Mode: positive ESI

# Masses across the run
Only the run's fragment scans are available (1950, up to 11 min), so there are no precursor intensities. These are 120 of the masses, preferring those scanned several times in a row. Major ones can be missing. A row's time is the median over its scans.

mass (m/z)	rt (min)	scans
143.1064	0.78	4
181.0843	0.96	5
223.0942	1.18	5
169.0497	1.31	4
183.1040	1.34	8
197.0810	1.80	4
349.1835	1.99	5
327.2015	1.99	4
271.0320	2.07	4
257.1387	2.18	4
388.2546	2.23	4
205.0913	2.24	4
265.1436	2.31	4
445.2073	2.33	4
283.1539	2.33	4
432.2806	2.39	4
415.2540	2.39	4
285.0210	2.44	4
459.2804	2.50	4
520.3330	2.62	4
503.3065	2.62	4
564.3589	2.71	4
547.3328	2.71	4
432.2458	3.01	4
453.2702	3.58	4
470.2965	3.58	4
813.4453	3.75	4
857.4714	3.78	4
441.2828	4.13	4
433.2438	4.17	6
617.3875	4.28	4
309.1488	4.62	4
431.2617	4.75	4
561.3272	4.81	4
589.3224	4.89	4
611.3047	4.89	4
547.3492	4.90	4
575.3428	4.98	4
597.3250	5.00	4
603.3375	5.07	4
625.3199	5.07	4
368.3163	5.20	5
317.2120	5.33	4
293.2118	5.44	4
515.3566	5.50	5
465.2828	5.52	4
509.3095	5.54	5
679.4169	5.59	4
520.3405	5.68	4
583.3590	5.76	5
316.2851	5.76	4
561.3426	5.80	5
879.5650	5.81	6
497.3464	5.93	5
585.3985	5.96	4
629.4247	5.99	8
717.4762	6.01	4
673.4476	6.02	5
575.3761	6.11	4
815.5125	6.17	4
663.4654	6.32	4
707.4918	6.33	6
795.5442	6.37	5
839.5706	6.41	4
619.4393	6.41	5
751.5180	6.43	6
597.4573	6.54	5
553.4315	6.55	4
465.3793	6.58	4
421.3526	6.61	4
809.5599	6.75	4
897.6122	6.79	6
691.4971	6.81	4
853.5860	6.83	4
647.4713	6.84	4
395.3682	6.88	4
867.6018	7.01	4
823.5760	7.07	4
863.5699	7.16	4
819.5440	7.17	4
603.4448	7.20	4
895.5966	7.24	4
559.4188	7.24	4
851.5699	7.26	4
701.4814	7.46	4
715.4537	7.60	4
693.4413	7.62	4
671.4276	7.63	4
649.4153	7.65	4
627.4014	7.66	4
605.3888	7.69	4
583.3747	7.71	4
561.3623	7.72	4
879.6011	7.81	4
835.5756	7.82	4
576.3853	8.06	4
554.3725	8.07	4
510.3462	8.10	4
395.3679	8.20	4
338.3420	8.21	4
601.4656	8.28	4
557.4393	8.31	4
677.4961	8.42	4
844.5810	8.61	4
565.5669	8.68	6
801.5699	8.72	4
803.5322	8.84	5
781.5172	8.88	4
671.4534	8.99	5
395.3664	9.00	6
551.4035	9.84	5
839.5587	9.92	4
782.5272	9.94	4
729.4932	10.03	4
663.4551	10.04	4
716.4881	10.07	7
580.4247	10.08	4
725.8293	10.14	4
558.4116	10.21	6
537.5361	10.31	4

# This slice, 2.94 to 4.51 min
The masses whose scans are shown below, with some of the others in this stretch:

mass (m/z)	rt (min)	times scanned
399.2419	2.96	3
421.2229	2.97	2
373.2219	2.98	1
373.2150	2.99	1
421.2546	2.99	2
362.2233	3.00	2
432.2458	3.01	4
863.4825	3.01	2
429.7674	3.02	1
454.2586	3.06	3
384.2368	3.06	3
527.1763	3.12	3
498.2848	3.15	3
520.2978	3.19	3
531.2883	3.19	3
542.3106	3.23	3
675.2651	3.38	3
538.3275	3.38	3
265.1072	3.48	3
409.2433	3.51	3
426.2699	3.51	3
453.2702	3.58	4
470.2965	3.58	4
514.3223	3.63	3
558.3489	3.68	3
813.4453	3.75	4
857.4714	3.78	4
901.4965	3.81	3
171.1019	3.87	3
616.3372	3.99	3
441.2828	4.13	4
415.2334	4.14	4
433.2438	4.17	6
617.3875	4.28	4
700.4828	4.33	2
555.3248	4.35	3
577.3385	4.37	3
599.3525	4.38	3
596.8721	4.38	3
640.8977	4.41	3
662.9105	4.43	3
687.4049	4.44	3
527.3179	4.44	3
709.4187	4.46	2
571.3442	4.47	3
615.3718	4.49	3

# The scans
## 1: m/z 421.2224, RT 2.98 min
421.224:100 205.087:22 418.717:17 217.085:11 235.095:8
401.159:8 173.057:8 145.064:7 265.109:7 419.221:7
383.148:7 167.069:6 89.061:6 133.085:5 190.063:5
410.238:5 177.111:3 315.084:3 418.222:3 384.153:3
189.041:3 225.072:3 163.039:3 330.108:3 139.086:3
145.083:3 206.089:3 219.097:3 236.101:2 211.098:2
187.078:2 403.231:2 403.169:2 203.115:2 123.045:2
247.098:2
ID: Ion formula probably C18H38NaO7S+. The call may need more than this one scan.

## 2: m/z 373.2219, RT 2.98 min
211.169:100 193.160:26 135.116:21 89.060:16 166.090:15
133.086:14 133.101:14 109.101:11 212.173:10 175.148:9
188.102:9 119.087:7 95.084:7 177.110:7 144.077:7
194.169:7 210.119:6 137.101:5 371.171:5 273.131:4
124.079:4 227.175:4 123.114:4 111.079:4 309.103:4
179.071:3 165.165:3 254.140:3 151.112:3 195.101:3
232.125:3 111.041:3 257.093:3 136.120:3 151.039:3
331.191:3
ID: [M+H]+ of C19H32O7; a weak lead is CC1=C(CCC(C)OC2OC(CO)C(O)C(O)C2O)C(C)(C)CC(=O)C1 or something close to it. Class: Fatty Acyls.
Peak assignments:
89.060 C4H9O2+
109.101 C8H13+
133.086 C6H13O3+
133.101 C10H13+
135.116 C10H15+
175.148 C13H19+ (C6H14O7 lost)
211.169 C13H23O2+ (C6H10O5 lost)

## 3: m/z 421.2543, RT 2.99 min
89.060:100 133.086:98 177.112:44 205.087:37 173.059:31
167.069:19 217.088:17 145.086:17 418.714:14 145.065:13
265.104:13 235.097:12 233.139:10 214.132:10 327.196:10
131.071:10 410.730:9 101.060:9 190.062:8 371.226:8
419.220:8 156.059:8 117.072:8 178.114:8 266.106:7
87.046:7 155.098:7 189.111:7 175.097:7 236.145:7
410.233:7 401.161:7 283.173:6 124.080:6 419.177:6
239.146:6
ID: Formula candidates: C19H37N2O8+, score 0.37. Small ions: 145.086 C7H13O3+, 133.086 C6H13O3+, 131.071 C6H11O3+, 101.060 C5H9O2+, 89.060 C4H9O2+.

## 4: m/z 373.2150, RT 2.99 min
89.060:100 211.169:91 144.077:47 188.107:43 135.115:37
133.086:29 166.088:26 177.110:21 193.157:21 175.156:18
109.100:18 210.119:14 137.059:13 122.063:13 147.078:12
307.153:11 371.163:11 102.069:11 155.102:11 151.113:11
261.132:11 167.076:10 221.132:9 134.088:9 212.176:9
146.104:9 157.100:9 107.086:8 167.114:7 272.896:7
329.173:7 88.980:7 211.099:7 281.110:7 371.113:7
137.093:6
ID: Small ions: 133.086 C6H13O3+, 109.100 C8H13+, 107.086 C8H11+, 89.060 C4H9O2+.

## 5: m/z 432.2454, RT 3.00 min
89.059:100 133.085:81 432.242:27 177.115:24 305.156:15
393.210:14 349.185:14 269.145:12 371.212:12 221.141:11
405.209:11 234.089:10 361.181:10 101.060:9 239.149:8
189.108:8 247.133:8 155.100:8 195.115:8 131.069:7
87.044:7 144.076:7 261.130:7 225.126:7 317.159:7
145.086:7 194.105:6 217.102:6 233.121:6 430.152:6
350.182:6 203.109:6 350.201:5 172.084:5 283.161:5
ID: Small ions: 145.086 C7H13O3+, 144.076 C5H10N3O2+, 101.060 C5H9O2+, 89.059 C4H9O2+, 87.044 C4H7O2+.

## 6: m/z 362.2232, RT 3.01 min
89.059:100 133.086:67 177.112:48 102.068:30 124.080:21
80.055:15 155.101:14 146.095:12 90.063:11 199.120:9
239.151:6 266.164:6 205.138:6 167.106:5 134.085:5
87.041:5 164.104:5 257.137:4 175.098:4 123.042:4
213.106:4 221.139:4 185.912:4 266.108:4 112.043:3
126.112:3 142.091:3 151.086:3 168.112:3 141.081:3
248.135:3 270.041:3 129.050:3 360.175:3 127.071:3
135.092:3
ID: Small ions: 133.086 C6H13O3+, 89.059 C4H9O2+.

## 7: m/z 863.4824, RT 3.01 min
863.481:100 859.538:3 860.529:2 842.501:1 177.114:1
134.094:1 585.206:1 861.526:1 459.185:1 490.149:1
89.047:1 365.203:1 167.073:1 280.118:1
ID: Ion formula probably C37H76NaO20+. This ion alone may not settle the call.

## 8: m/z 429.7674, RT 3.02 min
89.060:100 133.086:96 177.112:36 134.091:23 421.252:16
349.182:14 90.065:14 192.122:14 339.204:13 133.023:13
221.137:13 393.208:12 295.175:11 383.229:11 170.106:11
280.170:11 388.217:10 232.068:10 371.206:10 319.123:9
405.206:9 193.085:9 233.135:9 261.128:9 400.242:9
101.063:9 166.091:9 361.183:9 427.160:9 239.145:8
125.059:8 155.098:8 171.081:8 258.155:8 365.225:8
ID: Small ions: 133.086 C6H13O3+, 89.060 C4H9O2+.

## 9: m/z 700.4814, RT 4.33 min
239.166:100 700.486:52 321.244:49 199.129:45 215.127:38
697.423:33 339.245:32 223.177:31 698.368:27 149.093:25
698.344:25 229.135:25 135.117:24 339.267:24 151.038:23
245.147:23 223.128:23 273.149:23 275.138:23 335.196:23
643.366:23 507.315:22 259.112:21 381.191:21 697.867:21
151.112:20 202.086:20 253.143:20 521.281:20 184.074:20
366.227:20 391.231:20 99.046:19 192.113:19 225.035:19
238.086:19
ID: Small ions: 151.112 C10H15O+, 135.117 C10H15+.

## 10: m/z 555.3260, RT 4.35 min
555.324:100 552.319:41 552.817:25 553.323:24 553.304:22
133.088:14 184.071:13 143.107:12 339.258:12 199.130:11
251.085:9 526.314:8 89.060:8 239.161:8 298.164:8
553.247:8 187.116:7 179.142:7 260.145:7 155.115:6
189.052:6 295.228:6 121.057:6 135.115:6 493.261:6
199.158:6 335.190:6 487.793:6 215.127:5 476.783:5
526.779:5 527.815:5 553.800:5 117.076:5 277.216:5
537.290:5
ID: Small ions: 143.107 C8H15O2+, 89.060 C4H9O2+.

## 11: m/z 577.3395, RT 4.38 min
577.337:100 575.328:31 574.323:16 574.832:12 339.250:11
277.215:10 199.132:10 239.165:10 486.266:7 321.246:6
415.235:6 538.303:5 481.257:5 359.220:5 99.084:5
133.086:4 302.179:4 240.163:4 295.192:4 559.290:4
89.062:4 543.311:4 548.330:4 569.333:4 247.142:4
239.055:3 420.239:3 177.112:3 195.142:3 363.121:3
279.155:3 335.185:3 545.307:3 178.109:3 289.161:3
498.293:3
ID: Ion formula probably C32H49O9+. This scan alone may not settle the call.

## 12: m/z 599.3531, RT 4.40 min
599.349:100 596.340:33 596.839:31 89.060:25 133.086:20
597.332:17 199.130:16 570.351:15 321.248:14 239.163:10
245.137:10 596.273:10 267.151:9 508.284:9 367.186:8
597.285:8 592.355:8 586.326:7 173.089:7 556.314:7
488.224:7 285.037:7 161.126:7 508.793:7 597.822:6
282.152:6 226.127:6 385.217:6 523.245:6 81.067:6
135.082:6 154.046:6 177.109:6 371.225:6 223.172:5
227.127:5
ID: Small ions: 133.086 C6H13O3+, 89.060 C4H9O2+.

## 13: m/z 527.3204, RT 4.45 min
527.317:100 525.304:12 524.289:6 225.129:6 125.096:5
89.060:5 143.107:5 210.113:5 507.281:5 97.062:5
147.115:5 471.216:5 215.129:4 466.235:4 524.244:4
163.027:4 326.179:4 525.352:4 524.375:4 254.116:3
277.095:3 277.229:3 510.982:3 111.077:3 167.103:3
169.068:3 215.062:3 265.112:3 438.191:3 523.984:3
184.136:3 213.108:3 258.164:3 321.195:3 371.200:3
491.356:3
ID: Small ions: 143.107 C8H15O2+, 125.096 C8H13O+.

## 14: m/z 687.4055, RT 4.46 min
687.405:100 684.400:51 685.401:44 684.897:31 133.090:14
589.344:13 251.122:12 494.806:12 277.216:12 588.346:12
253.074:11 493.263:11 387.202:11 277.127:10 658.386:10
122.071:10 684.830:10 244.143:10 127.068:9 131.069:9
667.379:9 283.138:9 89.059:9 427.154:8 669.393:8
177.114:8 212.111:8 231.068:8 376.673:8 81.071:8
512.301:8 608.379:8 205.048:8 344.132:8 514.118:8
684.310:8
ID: Losses from the precursor: H2O to 669.393. Small ions: 122.071 C6H8N3+, 89.059 C4H9O2+.

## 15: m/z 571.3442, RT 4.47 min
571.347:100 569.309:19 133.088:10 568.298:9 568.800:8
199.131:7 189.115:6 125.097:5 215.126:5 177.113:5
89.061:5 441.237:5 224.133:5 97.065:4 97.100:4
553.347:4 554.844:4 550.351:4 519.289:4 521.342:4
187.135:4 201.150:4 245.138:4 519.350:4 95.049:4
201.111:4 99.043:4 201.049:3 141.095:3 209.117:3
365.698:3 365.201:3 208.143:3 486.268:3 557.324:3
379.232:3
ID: Small ions: 97.100 C7H13+, 97.065 C6H9O+, 95.049 C6H7O+.

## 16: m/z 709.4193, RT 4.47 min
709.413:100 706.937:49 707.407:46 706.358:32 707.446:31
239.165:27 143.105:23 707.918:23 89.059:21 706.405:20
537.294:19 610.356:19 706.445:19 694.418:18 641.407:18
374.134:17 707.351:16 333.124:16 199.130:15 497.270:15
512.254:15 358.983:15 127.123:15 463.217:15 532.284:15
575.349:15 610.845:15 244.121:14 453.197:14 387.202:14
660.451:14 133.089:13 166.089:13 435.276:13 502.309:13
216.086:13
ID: Small ions: 127.123 C7H15N2+, 89.059 C4H9O2+.

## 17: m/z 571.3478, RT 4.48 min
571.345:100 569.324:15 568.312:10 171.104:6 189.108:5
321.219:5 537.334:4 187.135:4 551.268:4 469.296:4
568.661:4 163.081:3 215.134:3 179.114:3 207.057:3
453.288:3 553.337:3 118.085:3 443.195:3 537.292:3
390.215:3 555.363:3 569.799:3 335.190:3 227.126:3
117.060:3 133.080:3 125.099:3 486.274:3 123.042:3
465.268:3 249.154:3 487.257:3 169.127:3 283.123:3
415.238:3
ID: Losses from the precursor: H2O to 553.337. Small ions: 118.085 C5H12NO2+.

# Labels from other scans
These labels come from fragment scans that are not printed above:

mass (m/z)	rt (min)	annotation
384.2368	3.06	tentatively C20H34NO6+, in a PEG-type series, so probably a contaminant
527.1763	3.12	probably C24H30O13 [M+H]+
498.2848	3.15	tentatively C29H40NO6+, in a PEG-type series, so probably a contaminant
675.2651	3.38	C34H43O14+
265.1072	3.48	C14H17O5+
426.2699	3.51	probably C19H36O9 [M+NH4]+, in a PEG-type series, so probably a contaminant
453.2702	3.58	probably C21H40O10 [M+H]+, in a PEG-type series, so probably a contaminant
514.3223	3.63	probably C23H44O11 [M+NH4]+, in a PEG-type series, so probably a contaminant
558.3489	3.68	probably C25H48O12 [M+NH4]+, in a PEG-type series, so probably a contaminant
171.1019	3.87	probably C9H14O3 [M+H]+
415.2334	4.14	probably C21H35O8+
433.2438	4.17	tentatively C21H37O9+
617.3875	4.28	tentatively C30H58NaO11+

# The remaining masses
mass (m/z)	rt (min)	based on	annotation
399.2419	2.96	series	likely an ethoxylated polymer, in a series 44.026 Da apart in neutral mass
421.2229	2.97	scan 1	tentatively C18H38NaO7S+, in a PEG-type series, so probably a contaminant
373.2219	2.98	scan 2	tentatively CC1=C(CCC(C)OC2OC(CO)C(O)C(O)C2O)C(C)(C)CC(=O)C1 or an isomer, C19H32O7 [M+H]+
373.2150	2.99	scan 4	unassigned
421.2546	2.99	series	likely an ethoxylated polymer, in a series 44.026 Da apart in neutral mass
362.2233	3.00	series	likely an ethoxylated polymer, in a series 44.026 Da apart in neutral mass
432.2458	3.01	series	likely an ethoxylated polymer, in a series 44.026 Da apart in neutral mass
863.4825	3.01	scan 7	tentatively C37H76NaO20+
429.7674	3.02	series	likely an ethoxylated polymer, in a series 44.026 Da apart in neutral mass
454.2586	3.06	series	likely an ethoxylated polymer, in a series 44.026 Da apart in neutral mass
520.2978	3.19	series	likely an ethoxylated polymer, in a series 44.026 Da apart in neutral mass
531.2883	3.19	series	likely an ethoxylated polymer, in a series 44.026 Da apart in neutral mass
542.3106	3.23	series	likely an ethoxylated polymer, in a series 44.026 Da apart in neutral mass
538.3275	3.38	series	likely an ethoxylated polymer, in a series 44.026 Da apart in neutral mass
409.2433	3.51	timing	probably [M+H]+ of the molecule that gives 426.2699 (C19H36O9), in a PEG-type series, so probably a contaminant
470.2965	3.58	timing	probably [M+NH4]+ of the molecule that gives 453.2702 (C21H40O10), in a PEG-type series, so probably a contaminant
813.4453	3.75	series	likely an ethoxylated polymer, in a series 44.026 Da apart in neutral mass
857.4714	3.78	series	likely an ethoxylated polymer, in a series 44.026 Da apart in neutral mass
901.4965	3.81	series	likely an ethoxylated polymer, in a series 44.026 Da apart in neutral mass
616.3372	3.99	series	likely an ethoxylated polymer, in a series 44.026 Da apart in neutral mass
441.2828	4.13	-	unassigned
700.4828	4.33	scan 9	unassigned
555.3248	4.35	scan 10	unassigned
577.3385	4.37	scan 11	tentatively C32H49O9+
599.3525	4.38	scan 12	unassigned
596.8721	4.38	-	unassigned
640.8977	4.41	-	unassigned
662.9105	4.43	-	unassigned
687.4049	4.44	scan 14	unassigned
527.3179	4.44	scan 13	unassigned
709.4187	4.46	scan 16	unassigned
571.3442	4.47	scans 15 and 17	unassigned
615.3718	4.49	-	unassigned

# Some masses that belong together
- At 3.51 min, 2 masses probably come from one molecule, C19H36O9, in a PEG-type series, so probably a contaminant: 426.2699 [M+NH4]+ and 409.2433 [M+H]+.
- At 3.58 min, 2 masses probably come from one molecule, C21H40O10, in a PEG-type series, so probably a contaminant: 453.2702 [M+H]+ and 470.2965 [M+NH4]+.